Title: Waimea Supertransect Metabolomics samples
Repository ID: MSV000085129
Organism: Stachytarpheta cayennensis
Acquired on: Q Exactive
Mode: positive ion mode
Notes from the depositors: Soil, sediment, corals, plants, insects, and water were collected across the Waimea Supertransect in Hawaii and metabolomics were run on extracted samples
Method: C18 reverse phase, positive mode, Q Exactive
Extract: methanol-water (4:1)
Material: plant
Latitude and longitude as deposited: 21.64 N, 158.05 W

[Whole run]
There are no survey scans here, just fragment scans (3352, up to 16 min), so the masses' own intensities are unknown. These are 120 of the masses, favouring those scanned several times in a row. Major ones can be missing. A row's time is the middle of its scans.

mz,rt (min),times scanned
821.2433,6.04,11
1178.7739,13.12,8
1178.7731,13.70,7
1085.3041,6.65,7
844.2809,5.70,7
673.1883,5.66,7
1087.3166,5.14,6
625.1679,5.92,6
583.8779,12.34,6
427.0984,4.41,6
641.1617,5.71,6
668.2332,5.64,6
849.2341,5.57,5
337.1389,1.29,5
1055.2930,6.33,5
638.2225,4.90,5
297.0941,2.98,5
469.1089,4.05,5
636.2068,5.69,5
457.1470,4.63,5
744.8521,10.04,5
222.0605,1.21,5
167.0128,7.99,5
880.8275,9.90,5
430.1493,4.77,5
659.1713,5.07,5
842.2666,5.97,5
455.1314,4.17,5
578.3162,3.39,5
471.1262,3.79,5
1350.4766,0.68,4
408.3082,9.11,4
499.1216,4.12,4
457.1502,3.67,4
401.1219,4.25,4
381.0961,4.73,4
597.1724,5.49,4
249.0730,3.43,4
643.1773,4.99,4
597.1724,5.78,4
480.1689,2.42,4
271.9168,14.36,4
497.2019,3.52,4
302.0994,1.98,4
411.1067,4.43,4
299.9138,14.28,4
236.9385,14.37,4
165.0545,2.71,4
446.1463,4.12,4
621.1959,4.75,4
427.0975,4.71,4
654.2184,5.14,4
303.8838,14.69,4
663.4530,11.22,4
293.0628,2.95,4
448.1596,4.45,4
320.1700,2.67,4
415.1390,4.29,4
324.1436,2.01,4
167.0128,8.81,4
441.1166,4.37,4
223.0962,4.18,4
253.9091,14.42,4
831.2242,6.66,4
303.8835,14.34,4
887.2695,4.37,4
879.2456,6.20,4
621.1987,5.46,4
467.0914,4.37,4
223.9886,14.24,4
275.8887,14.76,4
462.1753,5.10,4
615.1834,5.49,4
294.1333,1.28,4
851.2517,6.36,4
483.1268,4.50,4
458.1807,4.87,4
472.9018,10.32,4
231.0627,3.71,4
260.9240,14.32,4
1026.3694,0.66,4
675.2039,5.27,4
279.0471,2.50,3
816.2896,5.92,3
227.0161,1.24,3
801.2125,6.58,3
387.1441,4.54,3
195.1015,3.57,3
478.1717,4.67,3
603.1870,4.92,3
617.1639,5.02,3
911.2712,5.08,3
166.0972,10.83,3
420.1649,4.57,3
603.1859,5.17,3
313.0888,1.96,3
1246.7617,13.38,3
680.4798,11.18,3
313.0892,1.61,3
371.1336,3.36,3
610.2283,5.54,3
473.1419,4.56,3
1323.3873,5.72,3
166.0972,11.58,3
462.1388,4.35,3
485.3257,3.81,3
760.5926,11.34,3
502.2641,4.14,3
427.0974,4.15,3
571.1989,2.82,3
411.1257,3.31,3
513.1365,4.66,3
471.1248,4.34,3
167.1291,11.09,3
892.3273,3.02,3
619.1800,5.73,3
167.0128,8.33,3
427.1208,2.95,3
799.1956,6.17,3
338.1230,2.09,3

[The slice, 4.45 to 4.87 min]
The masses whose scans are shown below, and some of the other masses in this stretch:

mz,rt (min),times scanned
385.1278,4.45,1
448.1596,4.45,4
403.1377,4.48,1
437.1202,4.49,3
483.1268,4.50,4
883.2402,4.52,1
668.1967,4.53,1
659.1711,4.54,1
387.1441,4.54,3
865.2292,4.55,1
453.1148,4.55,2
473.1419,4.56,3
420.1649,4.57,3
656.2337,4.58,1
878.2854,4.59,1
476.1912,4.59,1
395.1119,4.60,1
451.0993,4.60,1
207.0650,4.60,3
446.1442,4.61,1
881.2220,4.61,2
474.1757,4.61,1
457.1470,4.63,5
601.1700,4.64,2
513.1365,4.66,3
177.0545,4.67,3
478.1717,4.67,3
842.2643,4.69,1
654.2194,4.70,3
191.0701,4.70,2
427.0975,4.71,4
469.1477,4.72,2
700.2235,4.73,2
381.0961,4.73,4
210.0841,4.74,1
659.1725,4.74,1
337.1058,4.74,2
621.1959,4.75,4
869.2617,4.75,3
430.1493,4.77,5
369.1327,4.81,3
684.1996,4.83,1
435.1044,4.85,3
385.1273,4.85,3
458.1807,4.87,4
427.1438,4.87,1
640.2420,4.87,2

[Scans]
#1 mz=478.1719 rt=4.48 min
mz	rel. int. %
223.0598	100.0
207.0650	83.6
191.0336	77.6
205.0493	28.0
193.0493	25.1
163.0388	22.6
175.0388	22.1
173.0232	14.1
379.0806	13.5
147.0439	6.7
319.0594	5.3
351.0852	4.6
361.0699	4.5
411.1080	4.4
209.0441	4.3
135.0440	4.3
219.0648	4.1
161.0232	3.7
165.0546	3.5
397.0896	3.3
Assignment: Ion C23H28NO10+, likely [M+NH4]+ of C23H24O10; structure open.
Peak formulas, by exact mass:
- 135.0440 C8H7O2+
- 147.0439 C9H7O2+
- 163.0388 C9H7O3+
- 175.0388 C10H7O3+
- 191.0336 C10H7O4+
- 193.0493 C10H9O4+
- 205.0493 C11H9O4+
- 207.0650 C11H11O4+
- 209.0441 C10H9O5+
- 219.0648 C12H11O4+
- 223.0598 C11H11O5+
- 379.0806 C21H15O7+
- 411.1080 C22H19O8+

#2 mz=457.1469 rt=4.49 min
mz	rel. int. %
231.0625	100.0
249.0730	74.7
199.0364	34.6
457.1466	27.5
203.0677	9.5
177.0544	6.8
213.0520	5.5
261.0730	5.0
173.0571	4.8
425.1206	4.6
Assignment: Ion C22H26NaO9+, likely [M+Na]+ of C22H26O9; structure open.
Peak formulas, by exact mass:
- 173.0571 C9H10NaO2+
- 177.0544 C10H9O3+
- 199.0364 C10H8NaO3+
- 203.0677 C10H12NaO3+
- 213.0520 C11H10NaO3+
- 231.0625 C11H12NaO4+
- 249.0730 C11H14NaO5+
- 261.0730 C12H14NaO5+
- 425.1206 C21H22NaO8+
- 457.1466 C22H26NaO9+ precursor

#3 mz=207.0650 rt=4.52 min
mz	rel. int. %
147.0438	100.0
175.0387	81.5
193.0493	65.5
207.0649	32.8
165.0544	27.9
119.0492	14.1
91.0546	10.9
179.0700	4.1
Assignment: Ion formula C11H11O4+; adduct and structure open.
Peak formulas, by exact mass:
- 91.0546 C7H7+
- 119.0492 C8H7O+
- 147.0438 C9H7O2+
- 165.0544 C9H9O3+
- 175.0387 C10H7O3+
- 179.0700 C10H11O3+
- 193.0493 C10H9O4+
- 207.0649 C11H11O4+ precursor

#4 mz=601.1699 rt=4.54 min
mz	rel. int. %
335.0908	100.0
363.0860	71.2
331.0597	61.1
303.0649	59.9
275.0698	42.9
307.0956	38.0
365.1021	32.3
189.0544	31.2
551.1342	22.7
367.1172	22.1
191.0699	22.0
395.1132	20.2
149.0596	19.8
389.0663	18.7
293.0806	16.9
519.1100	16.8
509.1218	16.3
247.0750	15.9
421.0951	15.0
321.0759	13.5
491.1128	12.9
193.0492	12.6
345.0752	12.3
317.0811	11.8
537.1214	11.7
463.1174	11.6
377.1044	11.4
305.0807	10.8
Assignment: Ion formula probably C33H29O11+.
Peak formulas, by exact mass:
- 149.0596 C9H9O2+
- 189.0544 C11H9O3+
- 191.0699 C11H11O3+
- 193.0492 C10H9O4+
- 247.0750 C17H11O2+
- 293.0806 C18H13O4+
- 303.0649 C19H11O4+
- 305.0807 C19H13O4+
- 317.0811 C20H13O4+
- 321.0759 C19H13O5+
- 331.0597 C20H11O5+
- 335.0908 C20H15O5+
- 345.0752 C21H13O5+
- 363.0860 C21H15O6+
- 365.1021 C21H17O6+
- 367.1172 C21H19O6+
- 389.0663 C22H13O7+
- 395.1132 C22H19O7+
- 463.1174 C29H19O6+
- 491.1128 C30H19O7+
- 519.1100 C31H19O8+
- 551.1342 C32H23O9+

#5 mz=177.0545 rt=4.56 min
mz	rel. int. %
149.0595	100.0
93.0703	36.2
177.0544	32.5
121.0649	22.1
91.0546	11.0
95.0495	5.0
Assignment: Ion formula C10H9O3+; adduct and structure open. Likely class: Benzofurans.
Peak formulas, by exact mass:
- 91.0546 C7H7+
- 93.0703 C7H9+
- 95.0495 C6H7O+
- 121.0649 C8H9O+
- 149.0595 C9H9O2+
- 177.0544 C10H9O3+ precursor

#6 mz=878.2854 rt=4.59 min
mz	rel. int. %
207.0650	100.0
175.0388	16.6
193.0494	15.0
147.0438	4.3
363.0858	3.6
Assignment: Ion formula probably C44H48NO18+. Another ion of the same compound would help confirm this.
Peak formulas, by exact mass:
- 147.0438 C9H7O2+
- 175.0388 C10H7O3+
- 193.0494 C10H9O4+
- 207.0650 C11H11O4+

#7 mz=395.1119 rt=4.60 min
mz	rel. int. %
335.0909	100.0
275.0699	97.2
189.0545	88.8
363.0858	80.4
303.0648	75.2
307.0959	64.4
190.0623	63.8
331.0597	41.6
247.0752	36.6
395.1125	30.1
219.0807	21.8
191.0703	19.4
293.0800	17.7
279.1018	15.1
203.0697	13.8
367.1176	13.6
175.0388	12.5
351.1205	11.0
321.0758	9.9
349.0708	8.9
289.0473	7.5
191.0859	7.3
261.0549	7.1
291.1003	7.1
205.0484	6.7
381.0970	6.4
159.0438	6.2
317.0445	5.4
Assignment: Ion formula C22H19O7+; adduct and structure open.
Peak formulas, by exact mass:
- 159.0438 C10H7O2+
- 175.0388 C10H7O3+
- 189.0545 C11H9O3+
- 190.0623 C11H10O3+•
- 191.0703 C11H11O3+
- 191.0859 C15H11+
- 219.0807 C16H11O+
- 247.0752 C17H11O2+
- 261.0549 C17H9O3+
- 275.0699 C18H11O3+
- 279.1018 C18H15O3+
- 303.0648 C19H11O4+
- 321.0758 C19H13O5+
- 331.0597 C20H11O5+
- 335.0909 C20H15O5+
- 349.0708 C20H13O6+
- 363.0858 C21H15O6+
- 367.1176 C21H19O6+
- 381.0970 C21H17O7+
- 395.1125 C22H19O7+ precursor

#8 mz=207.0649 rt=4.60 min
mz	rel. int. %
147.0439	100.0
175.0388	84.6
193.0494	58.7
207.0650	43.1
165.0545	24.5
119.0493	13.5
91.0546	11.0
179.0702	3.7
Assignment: Ion formula C11H11O4+; adduct and structure open.
Peak formulas, by exact mass:
- 91.0546 C7H7+
- 119.0493 C8H7O+
- 147.0439 C9H7O2+
- 165.0545 C9H9O3+
- 175.0388 C10H7O3+
- 193.0494 C10H9O4+
- 207.0650 C11H11O4+ precursor

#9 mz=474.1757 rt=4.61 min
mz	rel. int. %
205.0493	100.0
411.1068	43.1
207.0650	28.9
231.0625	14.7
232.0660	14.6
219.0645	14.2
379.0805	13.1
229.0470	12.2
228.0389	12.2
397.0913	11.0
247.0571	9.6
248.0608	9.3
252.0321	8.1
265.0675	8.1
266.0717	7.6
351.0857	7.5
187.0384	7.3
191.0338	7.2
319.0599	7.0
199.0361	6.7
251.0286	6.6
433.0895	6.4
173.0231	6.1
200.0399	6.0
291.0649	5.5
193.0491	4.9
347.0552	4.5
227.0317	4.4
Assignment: Ion C24H28NO9+, likely [M+NH4]+ of C24H24O9; structure open.
Peak formulas, by exact mass:
- 187.0384 C11H7O3+
- 191.0338 C10H7O4+
- 193.0491 C10H9O4+
- 200.0399 C4H10NO8+
- 205.0493 C11H9O4+
- 207.0650 C11H11O4+
- 232.0660 C5H14NO9+
- 397.0913 C21H17O8+
- 411.1068 C22H19O8+

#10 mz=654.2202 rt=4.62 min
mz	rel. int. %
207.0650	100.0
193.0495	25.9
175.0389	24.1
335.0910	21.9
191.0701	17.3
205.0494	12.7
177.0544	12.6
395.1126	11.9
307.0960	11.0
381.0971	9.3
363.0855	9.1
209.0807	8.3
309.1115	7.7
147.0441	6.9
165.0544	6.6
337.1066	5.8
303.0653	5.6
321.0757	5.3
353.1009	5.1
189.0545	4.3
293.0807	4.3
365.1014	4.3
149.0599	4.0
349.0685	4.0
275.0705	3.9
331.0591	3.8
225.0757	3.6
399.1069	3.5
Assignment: Ion C33H36NO13+, likely [M+NH4]+ of C33H32O13; structure open.
Peak formulas, by exact mass:
- 147.0441 C9H7O2+
- 149.0599 C9H9O2+
- 165.0544 C9H9O3+
- 175.0389 C10H7O3+
- 177.0544 C10H9O3+
- 189.0545 C11H9O3+
- 191.0701 C11H11O3+
- 193.0495 C10H9O4+
- 205.0494 C11H9O4+
- 207.0650 C11H11O4+
- 209.0807 C11H13O4+
- 293.0807 C18H13O4+
- 303.0653 C19H11O4+
- 307.0960 C19H15O4+
- 321.0757 C19H13O5+
- 335.0910 C20H15O5+
- 337.1066 C20H17O5+
- 365.1014 C21H17O6+
- 381.0971 C21H17O7+
- 395.1126 C22H19O7+

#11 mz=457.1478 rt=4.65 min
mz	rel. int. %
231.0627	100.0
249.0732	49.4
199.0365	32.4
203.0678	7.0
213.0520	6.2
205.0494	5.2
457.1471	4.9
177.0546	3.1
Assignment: Ion C22H26NaO9+, likely [M+Na]+ of C22H26O9; structure open.
Peak formulas, by exact mass:
- 199.0365 C10H8NaO3+
- 203.0678 C10H12NaO3+
- 205.0494 C11H9O4+
- 213.0520 C11H10NaO3+
- 231.0627 C11H12NaO4+
- 249.0732 C11H14NaO5+
- 457.1471 C22H26NaO9+ precursor

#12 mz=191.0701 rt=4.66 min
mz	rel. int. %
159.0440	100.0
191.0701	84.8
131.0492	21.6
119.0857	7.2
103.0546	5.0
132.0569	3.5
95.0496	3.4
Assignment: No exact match. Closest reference: Sinapyl alcohol, COc1cc(C=CCO)cc(OC)c1O ([M+H-H2O]+ 193.0859), shifted by -2.0157 (-H2). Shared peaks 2, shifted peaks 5. That gives C11H11O3+. Treat the relationship as a lead only.
Peak formulas, by exact mass:
- 95.0496 C6H7O+
- 103.0546 C8H7+
- 119.0857 C9H11+
- 131.0492 C9H7O+
- 159.0440 C10H7O2+
- 191.0701 C11H11O3+ precursor

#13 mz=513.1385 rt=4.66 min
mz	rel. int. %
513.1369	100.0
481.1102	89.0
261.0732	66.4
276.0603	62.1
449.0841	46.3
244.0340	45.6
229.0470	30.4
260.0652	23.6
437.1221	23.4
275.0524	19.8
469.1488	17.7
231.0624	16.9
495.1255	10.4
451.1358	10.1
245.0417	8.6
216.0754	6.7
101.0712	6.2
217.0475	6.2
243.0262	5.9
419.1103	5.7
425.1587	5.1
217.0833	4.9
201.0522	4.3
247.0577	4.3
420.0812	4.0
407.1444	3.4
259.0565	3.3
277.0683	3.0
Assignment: Ion formula probably C24H26NaO11+.
Peak formulas, by exact mass:
- 201.0522 C10H10NaO3+
- 217.0475 C10H10NaO4+
- 217.0833 C11H14NaO3+
- 229.0470 C11H10NaO4+
- 231.0624 C11H12NaO4+
- 243.0262 C11H8NaO5+
- 244.0340 C11H9NaO5+•
- 245.0417 C11H10NaO5+
- 247.0577 C11H12NaO5+
- 260.0652 C12H13NaO5+•
- 261.0732 C12H14NaO5+
- 275.0524 C12H12NaO6+
- 276.0603 C12H13NaO6+•
- 419.1103 C22H20NaO7+
- 425.1587 C22H26NaO7+
- 437.1221 C22H22NaO8+
- 451.1358 C23H24NaO8+
- 469.1488 C23H26NaO9+
- 481.1102 C23H22NaO10+
- 495.1255 C24H24NaO10+
- 513.1369 C24H26NaO11+ precursor

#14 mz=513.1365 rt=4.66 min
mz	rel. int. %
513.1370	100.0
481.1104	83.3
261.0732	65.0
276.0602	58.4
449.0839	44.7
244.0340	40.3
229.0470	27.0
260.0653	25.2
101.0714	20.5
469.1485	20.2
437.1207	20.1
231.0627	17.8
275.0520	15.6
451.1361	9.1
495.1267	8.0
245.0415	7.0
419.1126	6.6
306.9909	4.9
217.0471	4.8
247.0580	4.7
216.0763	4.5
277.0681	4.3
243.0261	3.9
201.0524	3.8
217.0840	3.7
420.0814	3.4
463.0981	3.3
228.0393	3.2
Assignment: Ion C24H26NaO11+, likely [M+Na]+ of C24H26O11; structure open.
Peak formulas, by exact mass:
- 201.0524 C10H10NaO3+
- 217.0471 C10H10NaO4+
- 217.0840 C11H14NaO3+
- 229.0470 C11H10NaO4+
- 231.0627 C11H12NaO4+
- 243.0261 C11H8NaO5+
- 244.0340 C11H9NaO5+•
- 247.0580 C11H12NaO5+
- 260.0653 C12H13NaO5+•
- 261.0732 C12H14NaO5+
- 276.0602 C12H13NaO6+•
- 277.0681 C12H14NaO6+
- 437.1207 C22H22NaO8+
- 451.1361 C23H24NaO8+
- 469.1485 C23H26NaO9+
- 481.1104 C23H22NaO10+
- 495.1267 C24H24NaO10+
- 513.1370 C24H26NaO11+ precursor

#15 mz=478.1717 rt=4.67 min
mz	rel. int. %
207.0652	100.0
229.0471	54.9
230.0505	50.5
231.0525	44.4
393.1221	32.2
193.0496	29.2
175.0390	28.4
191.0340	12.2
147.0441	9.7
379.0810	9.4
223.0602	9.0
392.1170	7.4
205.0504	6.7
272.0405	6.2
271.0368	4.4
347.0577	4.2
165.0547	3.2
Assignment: Ion formula probably C23H28NO10+. This scan alone may not settle the call.
Peak formulas, by exact mass:
- 147.0441 C9H7O2+
- 175.0390 C10H7O3+
- 191.0340 C10H7O4+
- 193.0496 C10H9O4+
- 205.0504 C11H9O4+
- 207.0652 C11H11O4+
- 223.0602 C11H11O5+
- 230.0505 C5H12NO9+
- 231.0525 C12H9NO4+•
- 272.0405 C10H10NO8+
- 379.0810 C21H15O7+
- 393.1221 C22H19NO6+•

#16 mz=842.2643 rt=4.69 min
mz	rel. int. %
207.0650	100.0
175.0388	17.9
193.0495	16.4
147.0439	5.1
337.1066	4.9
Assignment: Ion formula probably C44H44NO16+. Another ion of the same compound would help confirm this.
Peak formulas, by exact mass:
- 147.0439 C9H7O2+
- 175.0388 C10H7O3+
- 193.0495 C10H9O4+
- 207.0650 C11H11O4+
- 337.1066 C20H17O5+

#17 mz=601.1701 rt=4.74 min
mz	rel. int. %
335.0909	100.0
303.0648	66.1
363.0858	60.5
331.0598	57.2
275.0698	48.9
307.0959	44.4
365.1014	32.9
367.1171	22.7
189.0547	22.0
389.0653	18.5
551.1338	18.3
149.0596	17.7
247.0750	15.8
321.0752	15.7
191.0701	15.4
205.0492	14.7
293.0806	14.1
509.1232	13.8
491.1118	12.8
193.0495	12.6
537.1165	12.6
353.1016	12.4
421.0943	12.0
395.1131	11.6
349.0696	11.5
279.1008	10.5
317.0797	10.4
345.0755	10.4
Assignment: Ion formula probably C33H29O11+.
Peak formulas, by exact mass:
- 149.0596 C9H9O2+
- 189.0547 C11H9O3+
- 191.0701 C11H11O3+
- 193.0495 C10H9O4+
- 205.0492 C11H9O4+
- 247.0750 C17H11O2+
- 293.0806 C18H13O4+
- 303.0648 C19H11O4+
- 307.0959 C19H15O4+
- 321.0752 C19H13O5+
- 331.0598 C20H11O5+
- 335.0909 C20H15O5+
- 345.0755 C21H13O5+
- 353.1016 C20H17O6+
- 363.0858 C21H15O6+
- 365.1014 C21H17O6+
- 367.1171 C21H19O6+
- 389.0653 C22H13O7+
- 395.1131 C22H19O7+
- 421.0943 C23H17O8+
- 491.1118 C30H19O7+
- 509.1232 C30H21O8+
- 551.1338 C32H23O9+

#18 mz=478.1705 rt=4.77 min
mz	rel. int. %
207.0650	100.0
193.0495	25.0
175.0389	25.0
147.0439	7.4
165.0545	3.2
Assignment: Ion formula probably C23H28NO10+.
Peak formulas, by exact mass:
- 147.0439 C9H7O2+
- 175.0389 C10H7O3+
- 193.0495 C10H9O4+
- 207.0650 C11H11O4+

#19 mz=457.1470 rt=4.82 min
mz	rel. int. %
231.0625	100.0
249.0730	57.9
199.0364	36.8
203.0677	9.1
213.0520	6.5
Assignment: Ion C22H26NaO9+, likely [M+Na]+ of C22H26O9; structure open.
Peak formulas, by exact mass:
- 199.0364 C10H8NaO3+
- 203.0677 C10H12NaO3+
- 213.0520 C11H10NaO3+
- 231.0625 C11H12NaO4+
- 249.0730 C11H14NaO5+

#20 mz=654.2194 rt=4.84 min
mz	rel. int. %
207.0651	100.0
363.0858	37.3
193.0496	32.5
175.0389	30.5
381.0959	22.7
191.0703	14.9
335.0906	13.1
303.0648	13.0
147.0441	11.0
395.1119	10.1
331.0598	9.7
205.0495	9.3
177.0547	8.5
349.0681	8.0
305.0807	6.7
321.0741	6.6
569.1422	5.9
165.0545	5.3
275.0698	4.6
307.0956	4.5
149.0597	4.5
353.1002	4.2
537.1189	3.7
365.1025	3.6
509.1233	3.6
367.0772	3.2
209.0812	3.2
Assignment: Ion C33H36NO13+, likely [M+NH4]+ of C33H32O13; structure open.
Peak formulas, by exact mass:
- 147.0441 C9H7O2+
- 149.0597 C9H9O2+
- 165.0545 C9H9O3+
- 175.0389 C10H7O3+
- 177.0547 C10H9O3+
- 191.0703 C11H11O3+
- 193.0496 C10H9O4+
- 205.0495 C11H9O4+
- 207.0651 C11H11O4+
- 275.0698 C18H11O3+
- 303.0648 C19H11O4+
- 305.0807 C19H13O4+
- 331.0598 C20H11O5+
- 363.0858 C21H15O6+
- 395.1119 C22H19O7+

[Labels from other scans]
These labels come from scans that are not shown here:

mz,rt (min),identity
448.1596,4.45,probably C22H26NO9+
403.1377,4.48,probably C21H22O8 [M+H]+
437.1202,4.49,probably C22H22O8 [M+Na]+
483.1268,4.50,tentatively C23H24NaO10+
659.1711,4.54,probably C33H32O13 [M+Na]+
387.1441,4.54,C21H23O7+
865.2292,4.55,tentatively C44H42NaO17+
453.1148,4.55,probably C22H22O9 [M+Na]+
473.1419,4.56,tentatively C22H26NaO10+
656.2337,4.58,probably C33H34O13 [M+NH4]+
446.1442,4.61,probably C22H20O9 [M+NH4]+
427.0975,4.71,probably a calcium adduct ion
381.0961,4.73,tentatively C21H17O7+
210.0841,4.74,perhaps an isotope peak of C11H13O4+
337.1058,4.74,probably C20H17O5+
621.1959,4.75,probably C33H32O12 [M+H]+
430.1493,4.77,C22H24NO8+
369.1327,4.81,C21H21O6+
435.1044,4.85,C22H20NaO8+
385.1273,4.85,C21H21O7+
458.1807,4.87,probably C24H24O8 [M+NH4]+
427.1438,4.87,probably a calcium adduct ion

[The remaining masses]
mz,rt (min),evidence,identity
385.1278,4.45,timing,probably [M+H-H2O]+ of the molecule that gives 403.1377 (C21H22O8)
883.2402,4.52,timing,probably [2M+Na]+ of the molecule that gives 453.1148 (C22H22O9)
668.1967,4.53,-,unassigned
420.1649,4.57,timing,probably [M+NH4]+ of the molecule that gives 403.1377 (C21H22O8)
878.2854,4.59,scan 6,tentatively C44H48NO18+
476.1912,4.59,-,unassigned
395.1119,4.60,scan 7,C22H19O7+
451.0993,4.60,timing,probably [M+Na]+ of the molecule that gives 446.1442 (C22H20O9)
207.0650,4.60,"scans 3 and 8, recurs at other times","C11H11O4+ (perhaps background, or a peak's tail)"
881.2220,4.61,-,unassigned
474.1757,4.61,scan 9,probably C24H24O9 [M+NH4]+
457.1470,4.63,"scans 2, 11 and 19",probably C22H26O9 [M+Na]+
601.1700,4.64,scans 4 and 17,tentatively C33H29O11+
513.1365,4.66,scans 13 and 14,probably C24H26O11 [M+Na]+
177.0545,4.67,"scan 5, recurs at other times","C10H9O3+ (perhaps background, or a peak's tail)"
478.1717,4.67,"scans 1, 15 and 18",probably C23H24O10 [M+NH4]+
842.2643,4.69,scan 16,tentatively C44H44NO16+
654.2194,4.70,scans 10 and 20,probably C33H32O13 [M+NH4]+
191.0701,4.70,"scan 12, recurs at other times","C11H11O3+ (perhaps background, or a peak's tail)"
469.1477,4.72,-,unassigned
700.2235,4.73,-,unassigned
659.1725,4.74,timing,probably [M+Na]+ of the molecule that gives 654.2194 (C33H32O13)
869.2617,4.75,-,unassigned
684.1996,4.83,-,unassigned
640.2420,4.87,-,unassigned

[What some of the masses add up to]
- At 4.48 min, 3 masses probably come from one molecule, C21H22O8: 403.1377 [M+H]+, 420.1649 [M+NH4]+ and 385.1278 [M+H-H2O]+.
- At 4.55 min, 2 masses probably come from one molecule, C22H22O9: 453.1148 [M+Na]+ and 883.2402 [2M+Na]+.
- At 4.61 min, 2 masses probably come from one molecule, C22H20O9: 446.1442 [M+NH4]+ and 451.0993 [M+Na]+.
- At 4.70 min, 2 masses probably come from one molecule, C33H32O13: 654.2194 [M+NH4]+ and 659.1725 [M+Na]+.